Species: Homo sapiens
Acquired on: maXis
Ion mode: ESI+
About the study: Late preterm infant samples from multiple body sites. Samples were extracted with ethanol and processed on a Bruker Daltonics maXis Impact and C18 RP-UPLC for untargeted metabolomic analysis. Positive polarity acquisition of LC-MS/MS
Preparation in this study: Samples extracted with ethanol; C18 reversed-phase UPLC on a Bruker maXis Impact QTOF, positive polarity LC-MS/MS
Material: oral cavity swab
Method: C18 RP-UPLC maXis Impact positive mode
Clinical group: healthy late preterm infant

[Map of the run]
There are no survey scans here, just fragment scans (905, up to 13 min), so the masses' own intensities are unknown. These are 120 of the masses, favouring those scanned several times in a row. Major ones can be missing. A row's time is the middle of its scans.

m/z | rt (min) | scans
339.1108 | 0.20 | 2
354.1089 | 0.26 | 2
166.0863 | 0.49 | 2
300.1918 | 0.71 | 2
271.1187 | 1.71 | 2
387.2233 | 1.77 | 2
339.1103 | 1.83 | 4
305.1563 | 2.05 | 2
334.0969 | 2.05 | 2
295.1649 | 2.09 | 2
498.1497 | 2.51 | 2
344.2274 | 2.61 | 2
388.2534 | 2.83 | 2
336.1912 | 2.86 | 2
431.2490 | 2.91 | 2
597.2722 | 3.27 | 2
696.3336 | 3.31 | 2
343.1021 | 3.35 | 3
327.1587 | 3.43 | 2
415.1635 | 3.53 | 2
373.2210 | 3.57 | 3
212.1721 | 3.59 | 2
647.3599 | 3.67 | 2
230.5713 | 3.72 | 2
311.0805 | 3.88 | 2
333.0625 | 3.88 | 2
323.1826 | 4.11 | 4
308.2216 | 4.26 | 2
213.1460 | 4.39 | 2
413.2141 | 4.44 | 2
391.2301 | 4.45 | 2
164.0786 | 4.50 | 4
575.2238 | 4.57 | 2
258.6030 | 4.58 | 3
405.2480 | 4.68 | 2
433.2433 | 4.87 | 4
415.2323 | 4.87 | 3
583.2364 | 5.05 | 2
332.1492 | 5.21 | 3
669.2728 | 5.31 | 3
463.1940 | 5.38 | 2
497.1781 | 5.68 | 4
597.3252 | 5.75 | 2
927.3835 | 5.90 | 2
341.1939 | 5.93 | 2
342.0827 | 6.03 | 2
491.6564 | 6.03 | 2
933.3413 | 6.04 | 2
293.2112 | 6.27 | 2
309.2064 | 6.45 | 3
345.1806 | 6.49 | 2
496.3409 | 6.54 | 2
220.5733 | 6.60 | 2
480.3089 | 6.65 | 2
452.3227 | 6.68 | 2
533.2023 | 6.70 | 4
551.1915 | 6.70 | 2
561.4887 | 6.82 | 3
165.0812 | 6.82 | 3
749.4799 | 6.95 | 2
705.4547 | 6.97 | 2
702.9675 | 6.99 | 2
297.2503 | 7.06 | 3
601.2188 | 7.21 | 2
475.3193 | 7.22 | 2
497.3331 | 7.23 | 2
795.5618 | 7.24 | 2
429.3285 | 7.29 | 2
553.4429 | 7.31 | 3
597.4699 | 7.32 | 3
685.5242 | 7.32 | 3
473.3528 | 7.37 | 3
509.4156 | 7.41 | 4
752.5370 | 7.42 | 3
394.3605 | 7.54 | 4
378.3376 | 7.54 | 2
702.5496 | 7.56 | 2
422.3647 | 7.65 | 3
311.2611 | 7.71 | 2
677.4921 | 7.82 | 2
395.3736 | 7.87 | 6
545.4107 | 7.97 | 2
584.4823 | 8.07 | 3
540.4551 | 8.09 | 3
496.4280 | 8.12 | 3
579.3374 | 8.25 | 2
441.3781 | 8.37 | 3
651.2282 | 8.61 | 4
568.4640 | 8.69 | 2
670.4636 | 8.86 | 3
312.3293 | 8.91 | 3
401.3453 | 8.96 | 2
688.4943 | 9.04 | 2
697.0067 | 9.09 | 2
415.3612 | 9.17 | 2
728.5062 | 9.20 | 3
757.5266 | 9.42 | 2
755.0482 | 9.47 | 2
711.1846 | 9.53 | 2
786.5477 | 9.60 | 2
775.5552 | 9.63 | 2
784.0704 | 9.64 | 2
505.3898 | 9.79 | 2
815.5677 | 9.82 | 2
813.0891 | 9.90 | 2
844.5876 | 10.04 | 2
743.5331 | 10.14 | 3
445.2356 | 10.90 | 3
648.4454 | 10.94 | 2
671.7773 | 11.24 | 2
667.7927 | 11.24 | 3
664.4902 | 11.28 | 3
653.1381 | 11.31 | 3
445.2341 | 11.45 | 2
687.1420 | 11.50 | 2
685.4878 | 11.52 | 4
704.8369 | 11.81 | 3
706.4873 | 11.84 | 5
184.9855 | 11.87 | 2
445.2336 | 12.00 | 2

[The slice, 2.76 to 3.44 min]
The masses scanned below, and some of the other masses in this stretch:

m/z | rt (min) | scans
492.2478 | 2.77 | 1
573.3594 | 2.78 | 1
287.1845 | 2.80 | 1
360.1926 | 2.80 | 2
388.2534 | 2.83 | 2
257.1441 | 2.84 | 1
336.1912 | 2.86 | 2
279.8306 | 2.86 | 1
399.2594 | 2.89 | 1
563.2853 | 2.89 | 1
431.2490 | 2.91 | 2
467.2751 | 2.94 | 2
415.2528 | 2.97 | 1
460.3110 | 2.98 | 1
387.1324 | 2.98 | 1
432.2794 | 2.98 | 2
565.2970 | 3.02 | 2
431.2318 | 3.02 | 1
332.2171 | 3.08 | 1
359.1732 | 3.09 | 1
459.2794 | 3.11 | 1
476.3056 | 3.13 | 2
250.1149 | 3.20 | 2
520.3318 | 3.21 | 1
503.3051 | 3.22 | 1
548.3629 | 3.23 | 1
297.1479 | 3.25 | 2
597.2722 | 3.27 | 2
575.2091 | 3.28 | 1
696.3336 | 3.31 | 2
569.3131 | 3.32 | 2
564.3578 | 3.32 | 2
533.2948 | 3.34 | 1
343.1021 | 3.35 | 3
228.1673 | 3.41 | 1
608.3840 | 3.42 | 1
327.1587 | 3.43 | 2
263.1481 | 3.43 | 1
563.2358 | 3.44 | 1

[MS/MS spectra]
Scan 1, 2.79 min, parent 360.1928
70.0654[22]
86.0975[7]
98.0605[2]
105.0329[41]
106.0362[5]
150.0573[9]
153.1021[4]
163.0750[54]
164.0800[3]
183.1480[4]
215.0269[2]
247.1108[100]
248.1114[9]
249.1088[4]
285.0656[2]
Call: Best ion formula, uncertain: C16H30N3O4S+. This scan alone may not settle the call. Confidence 0.61.
Peak formulas, by exact mass:
  70.0654: C4H8N+
  86.0975: C5H12N+
  105.0329: C7H5O+
  150.0573: C5H12NO2S+
  153.1021: C8H13N2O+
  163.0750: C10H11O2+
  183.1480: C10H19N2O+ (C6H11NO3S lost)
  247.1108: C10H19N2O3S+ (C6H11NO lost)

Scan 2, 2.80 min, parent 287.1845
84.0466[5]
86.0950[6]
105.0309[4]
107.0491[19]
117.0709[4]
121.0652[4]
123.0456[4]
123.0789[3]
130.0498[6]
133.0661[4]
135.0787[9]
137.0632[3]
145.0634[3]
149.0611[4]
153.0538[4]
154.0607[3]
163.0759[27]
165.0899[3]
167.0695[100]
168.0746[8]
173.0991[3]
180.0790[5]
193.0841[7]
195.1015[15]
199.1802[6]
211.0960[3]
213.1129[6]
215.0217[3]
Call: Low-mass fragments fit 86.0950 C5H12N+.

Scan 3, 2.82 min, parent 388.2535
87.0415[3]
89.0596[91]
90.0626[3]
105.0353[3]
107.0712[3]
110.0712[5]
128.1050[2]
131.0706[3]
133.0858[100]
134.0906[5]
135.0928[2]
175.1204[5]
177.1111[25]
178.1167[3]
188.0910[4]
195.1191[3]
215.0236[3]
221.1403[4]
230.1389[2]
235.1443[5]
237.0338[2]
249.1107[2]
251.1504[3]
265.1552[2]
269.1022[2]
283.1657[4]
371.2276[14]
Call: Likely Octaethylene glycol, OCCOCCOCCOCCOCCOCCOCCOCCO (C16H34O9, [M+NH4]+). Confidence 0.87. Class: Organooxygen compounds.
Peak formulas, by exact mass:
  89.0596: C4H9O2+
  133.0858: C6H13O3+
  177.1111: C8H17O4+
  371.2276: C16H35O9+ (NH3 lost)
Chance of each structure for C16H34O9 [M+NH4]+:
  Octaethylene glycol, OCCOCCOCCOCCOCCOCCOCCOCCO (0.87)
  not listed (0.13)

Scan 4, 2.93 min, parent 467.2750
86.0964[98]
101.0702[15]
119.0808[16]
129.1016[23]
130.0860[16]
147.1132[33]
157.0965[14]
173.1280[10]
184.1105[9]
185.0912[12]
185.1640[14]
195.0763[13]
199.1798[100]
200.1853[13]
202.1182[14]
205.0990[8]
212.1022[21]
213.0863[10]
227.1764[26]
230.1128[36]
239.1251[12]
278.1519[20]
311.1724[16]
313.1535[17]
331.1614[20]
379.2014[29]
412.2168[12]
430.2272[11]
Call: Low-mass fragments fit 119.0808 C4H11N2O2+, 101.0702 C4H9N2O+, 86.0964 C5H12N+. Commonly read as 86.0964 (leucine or isoleucine immonium), though other structures fit. Formula candidates: C24H39N2O7+ 0.12.

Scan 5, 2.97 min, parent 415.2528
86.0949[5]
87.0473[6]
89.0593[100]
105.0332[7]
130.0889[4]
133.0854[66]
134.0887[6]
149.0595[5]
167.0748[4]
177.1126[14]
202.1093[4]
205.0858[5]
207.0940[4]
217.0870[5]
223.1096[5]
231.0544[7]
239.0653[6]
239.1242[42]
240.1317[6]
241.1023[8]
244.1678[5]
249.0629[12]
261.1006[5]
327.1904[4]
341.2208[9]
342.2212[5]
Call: Likely Nonaethylene glycol, OCCOCCOCCOCCOCCOCCOCCOCCOCCO (C18H38O10, [M+H]+). Confidence 0.80.
Peak formulas, by exact mass:
  89.0593: C4H9O2+
  105.0332: C7H5O+
  133.0854: C6H13O3+
  149.0595: C9H9O2+
  177.1126: C8H17O4+
  205.0858: C12H13O3+
  217.0870: C13H13O3+
  223.1096: C16H15O+
Chance of each structure for C18H38O10 [M+H]+:
  Nonaethylene glycol, OCCOCCOCCOCCOCCOCCOCCOCCOCCO (0.80)
  not listed (0.20)

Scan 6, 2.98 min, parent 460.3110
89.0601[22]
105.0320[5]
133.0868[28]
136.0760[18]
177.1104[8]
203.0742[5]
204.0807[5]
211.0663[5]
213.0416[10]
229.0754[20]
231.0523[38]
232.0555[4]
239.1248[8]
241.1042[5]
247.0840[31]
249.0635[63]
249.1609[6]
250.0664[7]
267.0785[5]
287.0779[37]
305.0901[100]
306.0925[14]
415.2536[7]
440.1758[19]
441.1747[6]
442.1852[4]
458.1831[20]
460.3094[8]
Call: Best ion formula, uncertain: C20H46NO10+. This scan alone may not settle the call.

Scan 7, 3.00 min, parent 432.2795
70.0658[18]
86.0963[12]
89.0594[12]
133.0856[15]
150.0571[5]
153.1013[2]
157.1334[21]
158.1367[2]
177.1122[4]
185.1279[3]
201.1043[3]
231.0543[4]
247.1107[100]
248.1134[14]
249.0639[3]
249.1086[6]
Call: Comes out with scan 5, and the two masses fit one molecule, C18H38O10, as [M+H]+ there and [M+NH4]+ here. The ion is then C18H42NO10+.

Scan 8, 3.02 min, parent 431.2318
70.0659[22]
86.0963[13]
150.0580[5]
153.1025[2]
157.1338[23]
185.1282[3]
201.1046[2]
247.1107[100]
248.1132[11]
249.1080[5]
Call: Ion C19H35N4O5S+, likely [M+H]+ of C19H34N4O5S; structure open. Confidence 0.97.
Peak formulas, by exact mass:
  70.0659: C4H8N+
  86.0963: C5H12N+
  150.0580: C5H12NO2S+
  157.1338: C8H17N2O+
  247.1107: C10H19N2O3S+ (C9H16N2O2 lost)
Chance of each structure for C19H34N4O5S [M+H]+:
  CCC(C)C(NC(=O)C(C)N)C(=O)N1CCCC1C(=O)NC(CCSC)C(=O)O (0.26)
  CSCCC(NC(=O)C1CCCN1C(=O)C(CC(C)C)NC(=O)C(C)N)C(=O)O (0.16)
  not listed (0.58)

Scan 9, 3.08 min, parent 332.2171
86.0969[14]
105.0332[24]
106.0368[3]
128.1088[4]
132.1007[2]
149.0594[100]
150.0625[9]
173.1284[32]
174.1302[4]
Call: Ion C15H30N3O5+, likely [M+H]+ of C15H29N3O5; structure open. This scan alone may not settle the call. Confidence 0.91.
Peak formulas, by exact mass:
  86.0969: C5H12N+
  105.0332: C7H5O+
  149.0594: C9H9O2+
  173.1284: C8H17N2O2+ (C7H13NO3 lost)
Chance of each structure for C15H29N3O5 [M+H]+:
  Ser-Leu-Leu, CC(C)CC(NC(=O)C(CC(C)C)NC(=O)C(N)CO)C(=O)O (0.14)
  Ser-Ile-Leu, CCC(C)C(NC(=O)C(N)CO)C(=O)NC(CC(C)C)C(=O)O (0.04)
  Ser-Leu-Ile, CCC(C)C(NC(=O)C(CC(C)C)NC(=O)C(N)CO)C(=O)O (0.04)
  Ser-Ile-Ile, CCC(C)C(NC(=O)C(NC(=O)C(N)CO)C(C)CC)C(=O)O (0.03)
  not listed (0.75)

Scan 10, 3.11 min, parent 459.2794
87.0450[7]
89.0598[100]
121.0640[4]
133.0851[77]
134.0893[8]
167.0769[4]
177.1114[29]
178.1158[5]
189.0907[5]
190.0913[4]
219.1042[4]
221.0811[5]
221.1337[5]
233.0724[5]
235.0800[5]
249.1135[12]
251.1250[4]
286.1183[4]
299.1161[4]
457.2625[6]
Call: Likely decaethylene glycol, OCCOCCOCCOCCOCCOCCOCCOCCOCCOCCO (C20H42O11, [M+H]+). Confidence 0.88.
Peak formulas, by exact mass:
  87.0450: C4H7O2+
  89.0598: C4H9O2+
  121.0640: C8H9O+
  133.0851: C6H13O3+
  177.1114: C8H17O4+
  189.0907: C12H13O2+
  221.0811: C12H13O4+
  221.1337: C17H17+
  235.0800: C9H15O7+
  249.1135: C14H17O4+
Chance of each structure for C20H42O11 [M+H]+:
  decaethylene glycol, OCCOCCOCCOCCOCCOCCOCCOCCOCCOCCO (0.88)
  not listed (0.12)

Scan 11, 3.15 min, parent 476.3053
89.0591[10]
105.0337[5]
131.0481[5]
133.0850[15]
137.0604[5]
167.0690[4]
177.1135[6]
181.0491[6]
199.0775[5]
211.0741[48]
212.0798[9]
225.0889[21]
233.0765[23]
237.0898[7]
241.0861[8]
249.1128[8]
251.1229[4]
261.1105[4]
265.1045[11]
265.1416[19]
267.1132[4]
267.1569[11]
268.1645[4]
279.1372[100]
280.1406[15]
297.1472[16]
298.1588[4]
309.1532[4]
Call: Elutes with scan 10, and together they fit one molecule, C20H42O11, as [M+H]+ there and [M+NH4]+ here. That would make the ion C20H46NO11+.

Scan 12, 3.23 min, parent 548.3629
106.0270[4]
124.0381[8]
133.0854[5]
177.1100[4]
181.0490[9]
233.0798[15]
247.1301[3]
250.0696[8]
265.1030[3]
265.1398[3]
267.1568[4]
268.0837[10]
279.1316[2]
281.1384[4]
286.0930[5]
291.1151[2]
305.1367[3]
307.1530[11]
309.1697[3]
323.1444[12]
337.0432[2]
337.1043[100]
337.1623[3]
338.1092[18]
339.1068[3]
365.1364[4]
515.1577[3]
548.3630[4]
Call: Ion formula C24H54NO12+; adduct and structure open. This scan alone may not settle the call. Some main peaks are unassigned, so the spectrum may be mixed.

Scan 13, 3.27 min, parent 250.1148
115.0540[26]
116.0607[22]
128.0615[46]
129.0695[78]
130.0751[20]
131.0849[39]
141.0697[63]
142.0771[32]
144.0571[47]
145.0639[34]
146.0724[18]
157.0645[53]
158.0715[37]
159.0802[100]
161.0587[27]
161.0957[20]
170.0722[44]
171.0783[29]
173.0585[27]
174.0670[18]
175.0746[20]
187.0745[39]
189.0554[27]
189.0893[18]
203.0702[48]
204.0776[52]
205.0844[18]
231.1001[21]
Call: Best ion formula, uncertain: C14H17O4+. The selected precursor is its M+1 isotope peak. Confidence 0.89.

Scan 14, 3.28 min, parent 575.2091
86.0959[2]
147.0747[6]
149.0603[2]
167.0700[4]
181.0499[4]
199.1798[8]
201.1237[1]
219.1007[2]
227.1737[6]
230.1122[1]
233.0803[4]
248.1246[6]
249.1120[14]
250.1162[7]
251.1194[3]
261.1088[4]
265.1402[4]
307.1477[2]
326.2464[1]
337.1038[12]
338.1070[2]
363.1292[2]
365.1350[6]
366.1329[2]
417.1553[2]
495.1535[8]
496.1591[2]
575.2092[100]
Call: Low-mass fragments fit 86.0959 C5H12N+. Formula candidates: C24H35N2O14+ 0.10.

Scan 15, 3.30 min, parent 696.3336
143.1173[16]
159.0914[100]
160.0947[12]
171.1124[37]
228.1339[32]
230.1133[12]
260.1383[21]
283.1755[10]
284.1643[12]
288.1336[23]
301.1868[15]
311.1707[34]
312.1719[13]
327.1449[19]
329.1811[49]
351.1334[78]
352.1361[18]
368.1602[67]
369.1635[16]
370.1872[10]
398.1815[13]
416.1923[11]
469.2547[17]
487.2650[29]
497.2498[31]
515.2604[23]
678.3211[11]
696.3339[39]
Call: [M+H]+ of C34H45N7O9; a weak lead is CC(NC(=O)C(N)C(C)C)C(=O)NCC(=O)NC(C(=O)NC(Cc1c[nH]c2ccccc12)C(=O)NC(Cc1ccc(O)cc1)C(=O)O)C(C)O or something close to it. Confidence 0.52.
Peak formulas, by exact mass:
  143.1173: C7H15N2O+
  159.0914: C10H11N2+
  171.1124: C8H15N2O2+
  228.1339: C10H18N3O3+
  260.1383: C14H18N3O2+
  284.1643: C18H22NO2+
  288.1336: C15H18N3O3+
  301.1868: C13H25N4O4+
  678.3211: C34H44N7O8+ (H2O lost)
  696.3339: C34H46N7O9+ (precursor)
Chance of each structure for C34H45N7O9 [M+H]+:
  CC(NC(=O)C(N)C(C)C)C(=O)NCC(=O)NC(C(=O)NC(Cc1c[nH]c2ccccc12)C(=O)NC(Cc1ccc(O)cc1)C(=O)O)C(C)O (0.41)
  not listed (0.59)

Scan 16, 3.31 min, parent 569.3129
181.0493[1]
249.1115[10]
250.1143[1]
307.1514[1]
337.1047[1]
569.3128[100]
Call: Likely dodecaethylene glycol, OCCOCCOCCOCCOCCOCCOCCOCCOCCOCCOCCOCCO (C24H50O13, [M+Na]+). This ion alone may not settle the call. Confidence 0.76.
Peak formulas, by exact mass:
  181.0493: C9H9O4+
  569.3128: C24H50NaO13+ (precursor)

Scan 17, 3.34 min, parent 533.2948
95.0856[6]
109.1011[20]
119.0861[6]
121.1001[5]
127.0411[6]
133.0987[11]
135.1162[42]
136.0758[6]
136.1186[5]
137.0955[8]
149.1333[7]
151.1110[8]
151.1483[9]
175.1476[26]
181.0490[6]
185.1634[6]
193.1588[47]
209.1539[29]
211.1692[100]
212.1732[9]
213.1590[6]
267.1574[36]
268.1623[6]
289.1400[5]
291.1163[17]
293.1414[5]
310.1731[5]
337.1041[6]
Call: Best ion formula, uncertain: C26H45O11+. Confidence 0.53.
Peak formulas, by exact mass:
  95.0856: C7H11+
  109.1011: C8H13+
  119.0861: C9H11+
  121.1001: C9H13+
  135.1162: C10H15+
  137.0955: C9H13O+
  149.1333: C11H17+
  151.1110: C10H15O+
  151.1483: C11H19+
  175.1476: C13H19+
  181.0490: C9H9O4+
  193.1588: C13H21O+
  209.1539: C13H21O2+
  211.1692: C13H23O2+
  267.1574: C15H23O4+
  291.1163: C23H15+

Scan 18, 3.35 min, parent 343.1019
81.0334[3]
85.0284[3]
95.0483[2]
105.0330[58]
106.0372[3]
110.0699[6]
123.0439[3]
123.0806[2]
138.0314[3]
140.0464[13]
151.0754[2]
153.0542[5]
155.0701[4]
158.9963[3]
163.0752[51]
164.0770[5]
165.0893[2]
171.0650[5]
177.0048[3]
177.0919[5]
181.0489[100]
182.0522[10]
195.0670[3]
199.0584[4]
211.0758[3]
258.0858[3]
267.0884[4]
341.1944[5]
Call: [M+H-H2O]+ of C15H20O10; a weak lead is COc1cc(C(=O)OCC2OC(O)C(O)C(O)C2O)cc(OC)c1O or something close to it. Confidence 0.51. Class: Tannins.
Peak formulas, by exact mass:
  105.0330: C7H5O+
  153.0542: C8H9O3+ (C7H10O6 lost)
  155.0701: C8H11O3+ (C7H8O6 lost)
  163.0752: C10H11O2+ (C5H8O7 lost)
  171.0650: C8H11O4+ (C7H8O5 lost)
  177.0919: C11H13O2+ (C4H6O7 lost)
  181.0489: C9H9O4+ (C6H10O5 lost)
  267.0884: C13H15O6+ (C2H4O3 lost)

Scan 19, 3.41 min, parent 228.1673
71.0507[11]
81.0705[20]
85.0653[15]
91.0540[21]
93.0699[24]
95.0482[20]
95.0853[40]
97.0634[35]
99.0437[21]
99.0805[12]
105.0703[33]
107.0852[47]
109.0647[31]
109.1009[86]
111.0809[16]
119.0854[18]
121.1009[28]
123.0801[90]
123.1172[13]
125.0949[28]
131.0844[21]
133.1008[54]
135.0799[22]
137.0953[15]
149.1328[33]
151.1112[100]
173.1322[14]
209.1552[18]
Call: Ion C13H23O3+, likely [M+H]+ of C13H22O3; structure open. The selected precursor is its M+1 isotope peak. Confidence 0.74.

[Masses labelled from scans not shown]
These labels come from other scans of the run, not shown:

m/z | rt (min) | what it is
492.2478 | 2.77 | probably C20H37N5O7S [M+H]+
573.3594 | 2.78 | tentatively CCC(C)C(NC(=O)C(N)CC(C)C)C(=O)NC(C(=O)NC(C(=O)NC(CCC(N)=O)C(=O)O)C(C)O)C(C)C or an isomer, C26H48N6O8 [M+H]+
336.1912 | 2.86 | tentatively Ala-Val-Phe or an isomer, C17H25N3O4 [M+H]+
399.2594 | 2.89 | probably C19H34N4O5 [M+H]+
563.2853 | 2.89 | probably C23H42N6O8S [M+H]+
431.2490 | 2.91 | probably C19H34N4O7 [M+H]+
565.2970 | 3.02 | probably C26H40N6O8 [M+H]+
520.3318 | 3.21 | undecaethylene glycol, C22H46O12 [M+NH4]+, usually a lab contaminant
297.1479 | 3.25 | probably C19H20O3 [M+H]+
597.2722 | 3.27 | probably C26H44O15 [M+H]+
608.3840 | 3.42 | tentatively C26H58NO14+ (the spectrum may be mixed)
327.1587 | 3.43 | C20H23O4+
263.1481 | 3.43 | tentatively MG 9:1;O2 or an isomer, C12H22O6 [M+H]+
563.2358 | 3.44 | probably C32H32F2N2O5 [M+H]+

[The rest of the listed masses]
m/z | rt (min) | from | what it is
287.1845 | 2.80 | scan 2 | no label
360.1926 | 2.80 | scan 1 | tentatively C16H30N3O4S+
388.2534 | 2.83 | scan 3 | likely Octaethylene glycol, C16H34O9 [M+NH4]+, usually a lab contaminant
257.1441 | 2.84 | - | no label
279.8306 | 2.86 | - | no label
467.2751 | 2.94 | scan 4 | no label
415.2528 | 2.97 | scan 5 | likely Nonaethylene glycol, C18H38O10 [M+H]+, usually a lab contaminant
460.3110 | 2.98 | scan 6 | tentatively C20H46NO10+
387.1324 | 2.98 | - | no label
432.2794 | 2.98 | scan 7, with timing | probably [M+NH4]+ of the molecule that gives 415.2528 (likely Nonaethylene glycol), usually a lab contaminant
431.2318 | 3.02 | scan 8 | probably C19H34N4O5S [M+H]+
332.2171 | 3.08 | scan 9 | probably C15H29N3O5 [M+H]+
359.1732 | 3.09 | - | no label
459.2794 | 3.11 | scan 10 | likely decaethylene glycol, C20H42O11 [M+H]+, usually a lab contaminant
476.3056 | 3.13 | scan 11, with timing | probably [M+NH4]+ of the molecule that gives 459.2794 (likely decaethylene glycol), usually a lab contaminant
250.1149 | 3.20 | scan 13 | perhaps an isotope peak of C14H17O4+
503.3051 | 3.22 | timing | probably [M+H]+ of the molecule that gives 520.3318 (undecaethylene glycol), usually a lab contaminant
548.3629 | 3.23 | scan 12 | probably C24H54NO12+ (the spectrum may be mixed)
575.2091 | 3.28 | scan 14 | no label
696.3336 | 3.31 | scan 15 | tentatively CC(NC(=O)C(N)C(C)C)C(=O)NCC(=O)NC(C(=O)NC(Cc1c[nH]c2ccccc12)C(=O)NC(Cc1ccc(O)cc1)C(=O)O)C(C)O or an isomer, C34H45N7O9 [M+H]+
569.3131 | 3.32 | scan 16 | likely dodecaethylene glycol, C24H50O13 [M+Na]+, usually a lab contaminant
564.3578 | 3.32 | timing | probably [M+NH4]+ of the molecule that gives 569.3131 (likely dodecaethylene glycol), usually a lab contaminant
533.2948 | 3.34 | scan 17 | tentatively C26H45O11+
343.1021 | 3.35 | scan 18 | tentatively COc1cc(C(=O)OCC2OC(O)C(O)C(O)C2O)cc(OC)c1O or an isomer, C15H20O10 [M+H-H2O]+
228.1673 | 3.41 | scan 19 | perhaps an isotope peak of C13H23O3+

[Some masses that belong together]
- At 2.97 min, 2 masses probably come from one molecule, likely Nonaethylene glycol (C18H38O10), usually a lab contaminant: 415.2528 [M+H]+ and 432.2794 [M+NH4]+.
- At 3.11 min, 2 masses probably come from one molecule, likely decaethylene glycol (C20H42O11), usually a lab contaminant: 459.2794 [M+H]+ and 476.3056 [M+NH4]+.
- At 3.21 min, 2 masses probably come from one molecule, undecaethylene glycol (C22H46O12), usually a lab contaminant: 520.3318 [M+NH4]+ and 503.3051 [M+H]+.
- At 3.32 min, 2 masses probably come from one molecule, likely dodecaethylene glycol (C24H50O13), usually a lab contaminant: 569.3131 [M+Na]+ and 564.3578 [M+NH4]+.